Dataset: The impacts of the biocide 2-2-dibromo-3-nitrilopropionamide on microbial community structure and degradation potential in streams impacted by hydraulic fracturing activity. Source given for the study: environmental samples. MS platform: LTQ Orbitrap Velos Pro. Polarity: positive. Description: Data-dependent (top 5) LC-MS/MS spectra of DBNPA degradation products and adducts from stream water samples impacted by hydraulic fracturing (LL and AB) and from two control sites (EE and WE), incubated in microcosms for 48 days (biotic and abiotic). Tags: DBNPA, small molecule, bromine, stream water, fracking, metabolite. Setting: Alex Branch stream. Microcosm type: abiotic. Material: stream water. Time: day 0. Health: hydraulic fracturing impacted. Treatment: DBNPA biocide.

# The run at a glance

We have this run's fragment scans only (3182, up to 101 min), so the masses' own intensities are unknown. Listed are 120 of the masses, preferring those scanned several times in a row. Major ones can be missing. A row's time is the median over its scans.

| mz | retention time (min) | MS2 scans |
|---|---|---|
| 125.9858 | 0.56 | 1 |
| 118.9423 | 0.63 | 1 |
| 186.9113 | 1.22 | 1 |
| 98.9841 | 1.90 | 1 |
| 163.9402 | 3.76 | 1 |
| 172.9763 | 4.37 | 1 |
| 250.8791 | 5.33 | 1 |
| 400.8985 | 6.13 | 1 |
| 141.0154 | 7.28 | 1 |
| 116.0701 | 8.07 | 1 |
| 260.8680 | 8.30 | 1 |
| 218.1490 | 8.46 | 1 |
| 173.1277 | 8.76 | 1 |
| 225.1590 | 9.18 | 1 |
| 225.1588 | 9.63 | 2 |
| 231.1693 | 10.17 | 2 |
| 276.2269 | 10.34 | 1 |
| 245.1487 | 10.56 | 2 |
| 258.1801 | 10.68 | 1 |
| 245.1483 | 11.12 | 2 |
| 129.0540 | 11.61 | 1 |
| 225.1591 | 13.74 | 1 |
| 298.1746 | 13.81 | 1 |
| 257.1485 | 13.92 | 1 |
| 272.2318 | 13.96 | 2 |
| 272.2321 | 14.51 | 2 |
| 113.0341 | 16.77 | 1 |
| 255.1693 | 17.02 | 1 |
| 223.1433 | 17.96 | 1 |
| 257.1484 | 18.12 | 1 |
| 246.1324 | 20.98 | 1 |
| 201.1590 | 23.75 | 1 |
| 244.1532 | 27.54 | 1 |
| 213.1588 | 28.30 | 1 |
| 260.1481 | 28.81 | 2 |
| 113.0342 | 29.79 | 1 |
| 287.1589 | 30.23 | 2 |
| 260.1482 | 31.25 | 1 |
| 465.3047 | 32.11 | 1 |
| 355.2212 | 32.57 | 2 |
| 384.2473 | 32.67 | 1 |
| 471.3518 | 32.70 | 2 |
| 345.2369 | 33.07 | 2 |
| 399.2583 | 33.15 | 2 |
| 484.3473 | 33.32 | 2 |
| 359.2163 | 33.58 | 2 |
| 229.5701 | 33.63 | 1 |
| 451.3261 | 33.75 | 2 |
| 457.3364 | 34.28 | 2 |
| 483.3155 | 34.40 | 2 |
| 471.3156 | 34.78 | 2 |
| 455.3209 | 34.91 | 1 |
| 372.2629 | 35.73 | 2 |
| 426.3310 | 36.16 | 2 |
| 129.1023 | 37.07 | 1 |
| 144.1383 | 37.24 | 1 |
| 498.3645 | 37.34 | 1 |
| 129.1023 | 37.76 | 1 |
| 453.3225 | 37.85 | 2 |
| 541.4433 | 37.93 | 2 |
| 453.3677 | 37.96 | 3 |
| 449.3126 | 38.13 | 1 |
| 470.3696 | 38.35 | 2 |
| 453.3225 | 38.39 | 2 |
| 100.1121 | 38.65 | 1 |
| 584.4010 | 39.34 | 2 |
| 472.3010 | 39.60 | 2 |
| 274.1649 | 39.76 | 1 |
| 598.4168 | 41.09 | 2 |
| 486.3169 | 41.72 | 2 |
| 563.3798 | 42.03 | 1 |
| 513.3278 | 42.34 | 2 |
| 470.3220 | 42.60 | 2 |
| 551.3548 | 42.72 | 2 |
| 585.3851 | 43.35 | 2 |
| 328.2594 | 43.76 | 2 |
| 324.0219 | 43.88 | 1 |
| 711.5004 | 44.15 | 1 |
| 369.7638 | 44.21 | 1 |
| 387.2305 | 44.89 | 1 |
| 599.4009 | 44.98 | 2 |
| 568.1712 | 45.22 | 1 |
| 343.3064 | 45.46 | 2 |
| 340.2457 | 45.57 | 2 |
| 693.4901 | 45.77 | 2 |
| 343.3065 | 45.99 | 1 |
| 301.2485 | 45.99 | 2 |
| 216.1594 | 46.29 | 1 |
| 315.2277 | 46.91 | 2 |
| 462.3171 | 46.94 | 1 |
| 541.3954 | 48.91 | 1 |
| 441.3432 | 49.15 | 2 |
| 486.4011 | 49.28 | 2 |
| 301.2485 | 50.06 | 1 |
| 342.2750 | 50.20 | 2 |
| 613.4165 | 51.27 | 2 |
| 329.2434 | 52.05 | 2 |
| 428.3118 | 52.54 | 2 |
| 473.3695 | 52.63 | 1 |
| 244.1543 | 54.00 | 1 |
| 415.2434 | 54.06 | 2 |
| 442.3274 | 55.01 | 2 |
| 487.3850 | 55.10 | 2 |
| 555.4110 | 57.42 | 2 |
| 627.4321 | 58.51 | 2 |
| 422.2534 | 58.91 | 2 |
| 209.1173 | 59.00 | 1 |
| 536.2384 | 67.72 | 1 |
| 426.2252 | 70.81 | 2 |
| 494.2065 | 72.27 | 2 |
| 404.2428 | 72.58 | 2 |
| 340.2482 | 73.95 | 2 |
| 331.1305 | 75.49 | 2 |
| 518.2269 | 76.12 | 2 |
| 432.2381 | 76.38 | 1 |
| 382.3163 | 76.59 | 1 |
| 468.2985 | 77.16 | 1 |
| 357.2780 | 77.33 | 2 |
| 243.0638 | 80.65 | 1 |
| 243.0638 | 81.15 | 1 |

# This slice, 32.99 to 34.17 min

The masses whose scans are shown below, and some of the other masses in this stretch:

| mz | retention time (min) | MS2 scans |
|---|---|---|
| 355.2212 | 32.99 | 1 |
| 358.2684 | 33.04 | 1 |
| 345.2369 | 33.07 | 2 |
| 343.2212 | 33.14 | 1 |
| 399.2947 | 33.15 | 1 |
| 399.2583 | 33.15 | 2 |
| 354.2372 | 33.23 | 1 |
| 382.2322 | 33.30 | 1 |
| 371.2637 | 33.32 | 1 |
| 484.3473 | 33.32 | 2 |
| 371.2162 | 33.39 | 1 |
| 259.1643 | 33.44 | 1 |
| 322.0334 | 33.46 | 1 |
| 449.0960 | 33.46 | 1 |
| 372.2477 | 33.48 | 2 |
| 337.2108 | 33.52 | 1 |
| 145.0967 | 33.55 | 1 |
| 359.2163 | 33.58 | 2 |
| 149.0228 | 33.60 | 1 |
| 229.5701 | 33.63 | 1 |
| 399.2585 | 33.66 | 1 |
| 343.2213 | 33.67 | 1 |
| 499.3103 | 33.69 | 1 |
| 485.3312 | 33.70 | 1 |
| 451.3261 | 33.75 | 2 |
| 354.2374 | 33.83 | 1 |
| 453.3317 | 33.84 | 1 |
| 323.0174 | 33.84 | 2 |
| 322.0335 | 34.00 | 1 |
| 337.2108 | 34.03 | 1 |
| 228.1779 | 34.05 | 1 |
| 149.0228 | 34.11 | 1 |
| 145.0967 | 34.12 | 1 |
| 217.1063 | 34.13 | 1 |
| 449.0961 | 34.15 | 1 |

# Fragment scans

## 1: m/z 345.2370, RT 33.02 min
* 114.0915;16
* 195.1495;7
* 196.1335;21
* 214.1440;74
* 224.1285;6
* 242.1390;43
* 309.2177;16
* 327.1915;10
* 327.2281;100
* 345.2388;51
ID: C17H33N2O5+; most likely C17H32N2O5 as [M+H]+. No structure assigned.
Peak assignments:
- 345.2388 precursor
- 327.2281 C17H31N2O4+
- 309.2177 C17H29N2O3+
- 242.1390 C12H20NO4+
- 214.1440 C11H20NO3+
- 196.1335 C11H18NO2+
- 195.1495 C11H19N2O+
- 114.0915 C6H12NO+

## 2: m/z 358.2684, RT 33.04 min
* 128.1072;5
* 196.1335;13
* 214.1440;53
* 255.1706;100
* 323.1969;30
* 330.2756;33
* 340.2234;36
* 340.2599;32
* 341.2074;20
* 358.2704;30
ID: Best ion formula, uncertain: C18H36N3O4+.
Peak assignments:
- 358.2704 precursor
- 340.2599 C18H34N3O3+
- 330.2756 C17H36N3O3+
- 255.1706 C13H23N2O3+
- 214.1440 C11H20NO3+
- 196.1335 C11H18NO2+
- 128.1072 C7H14NO+

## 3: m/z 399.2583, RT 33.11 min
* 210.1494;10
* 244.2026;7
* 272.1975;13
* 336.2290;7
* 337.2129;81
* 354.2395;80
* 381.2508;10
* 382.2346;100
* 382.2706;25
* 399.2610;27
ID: C19H35N4O5+; most likely C19H34N4O5 as [M+H]+. No structure assigned. Class: Carboxylic acids and derivatives.
Peak assignments:
- 399.2610 precursor
- 382.2346 C19H32N3O5+
- 381.2508 C19H33N4O4+
- 354.2395 C18H32N3O4+
- 337.2129 C18H29N2O4+
- 336.2290 C18H30N3O3+
- 272.1975 C13H26N3O3+
- 244.2026 C12H26N3O2+
- 210.1494 C12H20NO2+

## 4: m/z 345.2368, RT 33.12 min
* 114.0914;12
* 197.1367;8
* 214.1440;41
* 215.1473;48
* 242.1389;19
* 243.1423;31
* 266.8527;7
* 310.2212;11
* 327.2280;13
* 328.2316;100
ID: Best ion formula, uncertain: C17H33N2O5+. A better scan would help confirm this. Much of the strong signal is not assigned to this ion.

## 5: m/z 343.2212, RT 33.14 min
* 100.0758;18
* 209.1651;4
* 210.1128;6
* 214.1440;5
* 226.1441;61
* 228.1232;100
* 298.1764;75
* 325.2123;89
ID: C17H31N2O5+; most likely C17H30N2O5 as [M+H]+. No structure assigned.
Peak assignments:
- 325.2123 C17H29N2O4+
- 298.1764 C16H26O5+•
- 228.1232 C11H18NO4+
- 226.1441 C12H20NO3+
- 214.1440 C11H20NO3+
- 210.1128 C11H16NO3+
- 209.1651 C12H21N2O+
- 100.0758 C5H10NO+

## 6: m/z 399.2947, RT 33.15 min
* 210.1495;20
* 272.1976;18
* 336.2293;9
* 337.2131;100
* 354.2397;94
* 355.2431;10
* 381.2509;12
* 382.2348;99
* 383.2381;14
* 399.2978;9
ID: Best ion formula, uncertain: C20H39N4O4+. Much of the strong signal is not assigned to this ion.

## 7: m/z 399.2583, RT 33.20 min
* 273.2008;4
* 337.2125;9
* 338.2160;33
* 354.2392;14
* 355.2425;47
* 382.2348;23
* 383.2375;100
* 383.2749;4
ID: The ion is C19H35N4O5+. A better scan would help confirm this. Much of the strong signal is not assigned to this ion.

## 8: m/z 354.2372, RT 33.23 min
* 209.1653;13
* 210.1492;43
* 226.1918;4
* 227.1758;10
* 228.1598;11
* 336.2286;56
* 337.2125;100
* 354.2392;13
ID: The ion is C18H32N3O4+.
Peak assignments:
- 354.2392 precursor
- 337.2125 C18H29N2O4+
- 336.2286 C18H30N3O3+
- 228.1598 C12H22NO3+
- 227.1758 C12H23N2O2+
- 226.1918 C12H24N3O+
- 210.1492 C12H20NO2+
- 209.1653 C12H21N2O+

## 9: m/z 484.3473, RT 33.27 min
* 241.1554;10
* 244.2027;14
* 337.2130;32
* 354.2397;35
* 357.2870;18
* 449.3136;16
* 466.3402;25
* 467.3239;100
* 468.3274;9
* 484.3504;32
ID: C24H46N5O5+; most likely C24H45N5O5 as [M+H]+. No structure assigned.
Peak assignments:
- 484.3504 precursor
- 467.3239 C24H43N4O5+
- 466.3402 C24H44N5O4+
- 449.3136 C24H41N4O4+
- 357.2870 C18H37N4O3+
- 354.2397 C18H32N3O4+
- 337.2130 C18H29N2O4+
- 244.2027 C12H26N3O2+
- 241.1554 C12H21N2O3+

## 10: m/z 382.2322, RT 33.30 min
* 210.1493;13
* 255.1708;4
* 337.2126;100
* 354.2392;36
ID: Losses from the precursor: CO to 354.2392, CH3NO to 337.2126. Ranked ion formulas (unconfirmed): C19H32N3O5+ 0.63. If right, neutral C19H31N3O5, [M+H]+. Assuming C19H32N3O5+: assigned product ions: 354.2392 C18H32N3O4+, 337.2126 C18H29N2O4+, 255.1708 C13H23N2O3+, 210.1493 C12H20NO2+.

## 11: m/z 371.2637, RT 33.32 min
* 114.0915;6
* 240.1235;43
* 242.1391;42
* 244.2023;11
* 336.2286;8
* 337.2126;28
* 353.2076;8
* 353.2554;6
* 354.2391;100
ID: C18H35N4O4+; most likely C18H34N4O4 as [M+H]+. No structure assigned.
Peak assignments:
- 354.2391 C18H32N3O4+
- 353.2554 C18H33N4O3+
- 336.2286 C18H30N3O3+
- 244.2023 C12H26N3O2+
- 242.1391 C12H20NO4+
- 240.1235 C12H18NO4+
- 114.0915 C6H12NO+
Structure candidates for C18H34N4O4 [M+H]+, most likely first:
- 0.39 N'-[6-[(6-amino-6-oxohexanoyl)amino]hexyl]hexanediamide, NC(=O)CCCCC(=O)NCCCCCCNC(=O)CCCCC(N)=O
- 0.61 not listed

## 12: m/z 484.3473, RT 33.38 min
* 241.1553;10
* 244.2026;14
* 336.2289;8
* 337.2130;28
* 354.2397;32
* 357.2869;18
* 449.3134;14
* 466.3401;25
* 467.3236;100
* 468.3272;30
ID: C24H46N5O5+; most likely C24H45N5O5 as [M+H]+. No structure assigned.
Peak assignments:
- 467.3236 C24H43N4O5+
- 466.3401 C24H44N5O4+
- 449.3134 C24H41N4O4+
- 357.2869 C18H37N4O3+
- 354.2397 C18H32N3O4+
- 337.2130 C18H29N2O4+
- 336.2289 C18H30N3O3+
- 244.2026 C12H26N3O2+
- 241.1553 C12H21N2O3+

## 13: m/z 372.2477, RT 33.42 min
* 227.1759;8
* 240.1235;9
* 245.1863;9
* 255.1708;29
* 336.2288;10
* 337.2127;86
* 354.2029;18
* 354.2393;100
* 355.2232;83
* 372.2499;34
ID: C18H34N3O5+; most likely C18H33N3O5 as [M+H]+. No structure assigned.
Peak assignments:
- 372.2499 precursor
- 355.2232 C18H31N2O5+
- 354.2393 C18H32N3O4+
- 337.2127 C18H29N2O4+
- 336.2288 C18H30N3O3+
- 255.1708 C13H23N2O3+
- 245.1863 C12H25N2O3+
- 240.1235 C12H18NO4+
- 227.1759 C12H23N2O2+

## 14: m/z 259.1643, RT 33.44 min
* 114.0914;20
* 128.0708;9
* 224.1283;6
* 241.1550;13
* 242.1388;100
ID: C12H23N2O4+; most likely C12H22N2O4 as [M+H]+. No structure assigned.
Peak assignments:
- 242.1388 C12H20NO4+
- 241.1550 C12H21N2O3+
- 224.1283 C12H18NO3+
- 128.0708 C6H10NO2+
- 114.0914 C6H12NO+
Structure candidates for C12H22N2O4 [M+H]+, most likely first:
- 0.12 NC(=O)CCCCC(=O)NCCCCCC(=O)O (in silico)
- 0.88 not listed

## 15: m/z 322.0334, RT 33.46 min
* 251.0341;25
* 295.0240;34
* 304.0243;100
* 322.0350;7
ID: Losses from the precursor: H2O to 304.0243, HCN to 295.0240. Ranked ion formulas (unconfirmed): C9H12N3O8S+ 0.65. If right, neutral C9H11N3O8S, [M+H]+. Assuming C9H12N3O8S+: fragment formulas: 304.0243 C9H10N3O7S+, 295.0240 C8H11N2O8S+, 251.0341 C7H11N2O6S+.

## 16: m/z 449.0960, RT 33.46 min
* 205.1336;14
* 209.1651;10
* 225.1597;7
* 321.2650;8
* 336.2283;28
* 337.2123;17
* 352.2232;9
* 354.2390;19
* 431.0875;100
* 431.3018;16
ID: Losses from the precursor: H2O to 431.0875. Ranked ion formulas (unconfirmed): C18H26ClN2O5S2+ 0.12.

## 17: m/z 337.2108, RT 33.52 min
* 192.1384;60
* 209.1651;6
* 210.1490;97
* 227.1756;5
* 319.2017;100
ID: The ion is C18H29N2O4+.
Peak assignments:
- 319.2017 C18H27N2O3+
- 227.1756 C12H23N2O2+
- 210.1490 C12H20NO2+
- 209.1651 C12H21N2O+
- 192.1384 C12H18NO+

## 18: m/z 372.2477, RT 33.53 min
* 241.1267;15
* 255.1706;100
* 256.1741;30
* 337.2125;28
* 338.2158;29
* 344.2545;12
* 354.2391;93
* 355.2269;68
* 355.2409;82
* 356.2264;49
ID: C18H34N3O5+; most likely C18H33N3O5 as [M+H]+. No structure assigned. Much of the strong signal is not assigned to this ion.

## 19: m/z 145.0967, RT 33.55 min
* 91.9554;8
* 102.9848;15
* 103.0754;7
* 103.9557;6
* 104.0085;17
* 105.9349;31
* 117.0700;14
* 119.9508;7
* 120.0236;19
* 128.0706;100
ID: C6H13N2O2+; most likely C6H12N2O2 as [M+H]+. No structure assigned.
Peak assignments:
- 128.0706 C6H10NO2+
- 103.0754 C5H11O2+
Structure candidates for C6H12N2O2 [M+H]+, most likely first:
- 0.15 Adipamide, NC(=O)CCCCC(N)=O
- 0.03 3-methylpentanediamide, CC(CC(N)=O)CC(N)=O
- 0.82 not listed

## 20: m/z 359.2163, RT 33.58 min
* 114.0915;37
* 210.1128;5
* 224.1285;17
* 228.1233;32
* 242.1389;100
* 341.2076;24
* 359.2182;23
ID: C17H31N2O6+; most likely C17H30N2O6 as [M+H]+. No structure assigned.
Peak assignments:
- 359.2182 precursor
- 341.2076 C17H29N2O5+
- 242.1389 C12H20NO4+
- 228.1233 C11H18NO4+
- 224.1285 C12H18NO3+
- 210.1128 C11H16NO3+
- 114.0915 C6H12NO+

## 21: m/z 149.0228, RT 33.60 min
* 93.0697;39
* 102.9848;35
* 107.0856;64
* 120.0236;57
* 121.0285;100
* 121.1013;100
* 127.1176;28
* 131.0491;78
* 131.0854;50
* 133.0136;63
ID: Best ion formula, uncertain: C8H5O3+. Much of the strong signal is not assigned to this ion.

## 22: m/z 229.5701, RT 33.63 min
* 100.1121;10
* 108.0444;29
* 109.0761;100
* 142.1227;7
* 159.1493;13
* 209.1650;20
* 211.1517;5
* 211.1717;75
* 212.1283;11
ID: Not annotated.

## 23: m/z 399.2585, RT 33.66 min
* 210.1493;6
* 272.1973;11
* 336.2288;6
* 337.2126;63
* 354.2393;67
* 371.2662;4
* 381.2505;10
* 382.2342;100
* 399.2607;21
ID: C19H35N4O5+; most likely C19H34N4O5 as [M+H]+. No structure assigned. Class: Carboxylic acids and derivatives.
Peak assignments:
- 399.2607 precursor
- 382.2342 C19H32N3O5+
- 381.2505 C19H33N4O4+
- 371.2662 C18H35N4O4+
- 354.2393 C18H32N3O4+
- 337.2126 C18H29N2O4+
- 336.2288 C18H30N3O3+
- 272.1973 C13H26N3O3+
- 210.1493 C12H20NO2+

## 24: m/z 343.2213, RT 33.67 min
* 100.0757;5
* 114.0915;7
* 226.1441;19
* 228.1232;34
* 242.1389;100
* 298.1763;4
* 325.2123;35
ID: C17H31N2O5+; most likely C17H30N2O5 as [M+H]+. No structure assigned.
Peak assignments:
- 325.2123 C17H29N2O4+
- 242.1389 C12H20NO4+
- 228.1232 C11H18NO4+
- 226.1441 C12H20NO3+
- 114.0915 C6H12NO+
- 100.0757 C5H10NO+

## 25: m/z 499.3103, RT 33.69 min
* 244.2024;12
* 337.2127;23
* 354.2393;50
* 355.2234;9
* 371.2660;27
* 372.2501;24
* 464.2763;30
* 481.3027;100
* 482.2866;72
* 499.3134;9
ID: C24H43N4O7+; most likely C24H42N4O7 as [M+H]+. No structure assigned.
Peak assignments:
- 499.3134 precursor
- 482.2866 C24H40N3O7+
- 481.3027 C24H41N4O6+
- 464.2763 C24H38N3O6+
- 372.2501 C18H34N3O5+
- 371.2660 C18H35N4O4+
- 355.2234 C18H31N2O5+
- 354.2393 C18H32N3O4+
- 337.2127 C18H29N2O4+
- 244.2024 C12H26N3O2+

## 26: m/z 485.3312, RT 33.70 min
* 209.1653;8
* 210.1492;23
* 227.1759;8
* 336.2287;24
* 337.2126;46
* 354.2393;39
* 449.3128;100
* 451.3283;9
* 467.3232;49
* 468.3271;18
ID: C24H45N4O6+; most likely C24H44N4O6 as [M+H]+. No structure assigned.
Peak assignments:
- 467.3232 C24H43N4O5+
- 449.3128 C24H41N4O4+
- 354.2393 C18H32N3O4+
- 337.2126 C18H29N2O4+
- 336.2287 C18H30N3O3+
- 227.1759 C12H23N2O2+
- 210.1492 C12H20NO2+
- 209.1653 C12H21N2O+

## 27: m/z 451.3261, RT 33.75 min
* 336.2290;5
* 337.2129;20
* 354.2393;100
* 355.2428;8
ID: Best ion formula, uncertain: C24H43N4O4+.
Peak assignments:
- 354.2393 C18H32N3O4+
- 337.2129 C18H29N2O4+
- 336.2290 C18H30N3O3+
Structure candidates for C24H42N4O4 [M+H]+, most likely first:
- 0.11 O=C1CCCCC(=O)NCCCCCCNC(=O)CCCCC(=O)NCCCCC=CN1 (in silico)
- 0.89 not listed

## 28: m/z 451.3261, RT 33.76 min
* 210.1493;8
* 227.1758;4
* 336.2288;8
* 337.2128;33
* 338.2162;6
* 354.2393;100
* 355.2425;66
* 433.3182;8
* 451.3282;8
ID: Best ion formula, uncertain: C24H43N4O4+.
Peak assignments:
- 451.3282 precursor
- 433.3182 C24H41N4O3+
- 354.2393 C18H32N3O4+
- 337.2128 C18H29N2O4+
- 336.2288 C18H30N3O3+
- 227.1758 C12H23N2O2+
- 210.1493 C12H20NO2+
Structure candidates for C24H42N4O4 [M+H]+, most likely first:
- 0.11 O=C1CCCCC(=O)NCCCCCCNC(=O)CCCCC(=O)NCCCCC=CN1 (in silico)
- 0.89 not listed

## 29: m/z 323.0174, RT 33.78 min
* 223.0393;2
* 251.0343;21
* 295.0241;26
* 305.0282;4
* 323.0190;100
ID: Losses from the precursor: CO to 295.0241. Ranked ion formulas (unconfirmed): C9H11N2O9S+ 0.19; C11H8N4O6P+ 0.10.

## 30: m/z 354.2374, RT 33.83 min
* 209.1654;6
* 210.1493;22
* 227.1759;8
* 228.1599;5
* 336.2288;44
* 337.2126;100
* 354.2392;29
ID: The ion is C18H32N3O4+.
Peak assignments:
- 354.2392 precursor
- 337.2126 C18H29N2O4+
- 336.2288 C18H30N3O3+
- 228.1599 C12H22NO3+
- 227.1759 C12H23N2O2+
- 210.1493 C12H20NO2+
- 209.1654 C12H21N2O+

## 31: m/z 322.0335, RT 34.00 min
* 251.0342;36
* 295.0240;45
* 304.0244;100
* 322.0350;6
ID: Losses from the precursor: H2O to 304.0244, HCN to 295.0240. Ranked ion formulas (unconfirmed): C9H12N3O8S+ 0.65. If right, neutral C9H11N3O8S, [M+H]+. Assuming C9H12N3O8S+: peaks explained: 304.0244 C9H10N3O7S+, 295.0240 C8H11N2O8S+, 251.0342 C7H11N2O6S+.

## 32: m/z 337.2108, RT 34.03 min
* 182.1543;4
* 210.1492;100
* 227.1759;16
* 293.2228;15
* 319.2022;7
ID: C18H29N2O4+; most likely C18H28N2O4 as [M+H]+. No structure assigned.
Peak assignments:
- 319.2022 C18H27N2O3+
- 293.2228 C17H29N2O2+
- 227.1759 C12H23N2O2+
- 210.1492 C12H20NO2+
- 182.1543 C11H20NO+
Structure candidates for C18H28N2O4 [M+H]+, most likely first:
- 0.11 O=C1CCCCC(=O)N1CCCCCCN1C(=O)CCCCC1=O (in silico)
- 0.89 not listed

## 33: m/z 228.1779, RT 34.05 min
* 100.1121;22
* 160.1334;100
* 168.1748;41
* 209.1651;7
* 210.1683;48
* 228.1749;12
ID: Losses from the precursor: H2O to 210.1683.

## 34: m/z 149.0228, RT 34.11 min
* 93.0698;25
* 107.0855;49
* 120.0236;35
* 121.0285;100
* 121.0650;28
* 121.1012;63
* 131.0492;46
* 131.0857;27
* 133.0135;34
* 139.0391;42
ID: Best ion formula, uncertain: C8H5O3+. Much of the strong signal is not assigned to this ion.

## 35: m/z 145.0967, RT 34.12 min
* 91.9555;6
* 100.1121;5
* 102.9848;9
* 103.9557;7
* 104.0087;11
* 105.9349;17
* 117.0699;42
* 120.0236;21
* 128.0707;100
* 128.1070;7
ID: C6H13N2O2+; most likely C6H12N2O2 as [M+H]+. No structure assigned.
Peak assignments:
- 128.0707 C6H10NO2+
Structure candidates for C6H12N2O2 [M+H]+, most likely first:
- 0.15 Adipamide, NC(=O)CCCCC(N)=O
- 0.03 3-methylpentanediamide, CC(CC(N)=O)CC(N)=O
- 0.82 not listed

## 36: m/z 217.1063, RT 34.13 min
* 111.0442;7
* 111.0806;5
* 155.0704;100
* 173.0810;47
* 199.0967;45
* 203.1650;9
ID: Best ion formula, uncertain: C10H17O5+. The call may need more than this one scan.
Peak assignments:
- 199.0967 C10H15O4+
- 173.0810 C8H13O4+
- 155.0704 C8H11O3+
- 111.0806 C7H11O+
- 111.0442 C6H7O2+
Structure candidates, most likely first:
- 0.10 bis(2-hydroxyethyl) hexanedioate, O=C(CCCCC(=O)OCCO)OCCO as [M+H-H2O]+
- 0.10 Lactone G (AA-DEG), O=C1CCCCC(=O)OCCOCCO1 as [M+H]+
- 0.07 6-[2-(2-hydroxyethoxy)ethoxy]-6-oxohexanoic acid, O=C(O)CCCCC(=O)OCCOCCO as [M+H-H2O]+
- 0.73 not listed

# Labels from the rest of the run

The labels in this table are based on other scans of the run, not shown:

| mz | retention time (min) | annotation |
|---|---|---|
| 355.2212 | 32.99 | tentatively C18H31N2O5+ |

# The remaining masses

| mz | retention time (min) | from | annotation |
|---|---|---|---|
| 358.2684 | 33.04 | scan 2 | tentatively C18H36N3O4+ |
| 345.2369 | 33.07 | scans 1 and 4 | probably C17H32N2O5 [M+H]+ |
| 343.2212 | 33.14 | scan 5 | probably C17H30N2O5 [M+H]+ |
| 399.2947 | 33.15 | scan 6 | tentatively C20H39N4O4+ (the spectrum may be mixed) |
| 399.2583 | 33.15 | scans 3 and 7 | probably C19H34N4O5 [M+H]+ |
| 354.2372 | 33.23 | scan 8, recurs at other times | C18H32N3O4+ (perhaps background, or a peak's tail) |
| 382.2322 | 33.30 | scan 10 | unlabelled |
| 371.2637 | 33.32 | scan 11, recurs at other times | probably C18H34N4O4 [M+H]+ (perhaps background, or a peak's tail) |
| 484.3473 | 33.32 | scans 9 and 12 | probably C24H45N5O5 [M+H]+ |
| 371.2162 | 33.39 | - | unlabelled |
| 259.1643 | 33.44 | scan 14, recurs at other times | probably C12H22N2O4 [M+H]+ (perhaps background, or a peak's tail) |
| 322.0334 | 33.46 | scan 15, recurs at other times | unlabelled (perhaps background, or a peak's tail) |
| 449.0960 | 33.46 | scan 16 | unlabelled |
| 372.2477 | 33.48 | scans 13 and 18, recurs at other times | probably C18H33N3O5 [M+H]+ (perhaps background, or a peak's tail) |
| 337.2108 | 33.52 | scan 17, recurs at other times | C18H29N2O4+ (perhaps background, or a peak's tail) |
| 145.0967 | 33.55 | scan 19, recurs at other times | probably C6H12N2O2 [M+H]+ (perhaps background, or a peak's tail) |
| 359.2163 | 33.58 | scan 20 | probably C17H30N2O6 [M+H]+ |
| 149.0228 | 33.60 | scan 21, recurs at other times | tentatively C8H5O3+ (the spectrum may be mixed) (perhaps background, or a peak's tail) |
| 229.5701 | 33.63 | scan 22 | unlabelled |
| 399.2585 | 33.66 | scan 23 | probably C19H34N4O5 [M+H]+ |
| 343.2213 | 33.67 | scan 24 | probably C17H30N2O5 [M+H]+ |
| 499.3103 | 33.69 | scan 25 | probably C24H42N4O7 [M+H]+ |
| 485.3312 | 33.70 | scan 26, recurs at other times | probably C24H44N4O6 [M+H]+ (perhaps background, or a peak's tail) |
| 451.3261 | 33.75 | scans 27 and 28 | tentatively C24H43N4O4+ |
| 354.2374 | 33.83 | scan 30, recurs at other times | C18H32N3O4+ (perhaps background, or a peak's tail) |
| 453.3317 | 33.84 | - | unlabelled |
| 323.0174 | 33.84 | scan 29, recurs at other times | unlabelled (perhaps background, or a peak's tail) |
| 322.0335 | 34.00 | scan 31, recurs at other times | unlabelled (perhaps background, or a peak's tail) |
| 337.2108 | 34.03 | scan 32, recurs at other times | probably C18H28N2O4 [M+H]+ (perhaps background, or a peak's tail) |
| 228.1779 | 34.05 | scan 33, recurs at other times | unlabelled (perhaps background, or a peak's tail) |
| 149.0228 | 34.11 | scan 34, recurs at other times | tentatively C8H5O3+ (the spectrum may be mixed) (perhaps background, or a peak's tail) |
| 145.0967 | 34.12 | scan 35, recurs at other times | probably C6H12N2O2 [M+H]+ (perhaps background, or a peak's tail) |
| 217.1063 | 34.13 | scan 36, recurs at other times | tentatively C10H17O5+ (perhaps background, or a peak's tail) |
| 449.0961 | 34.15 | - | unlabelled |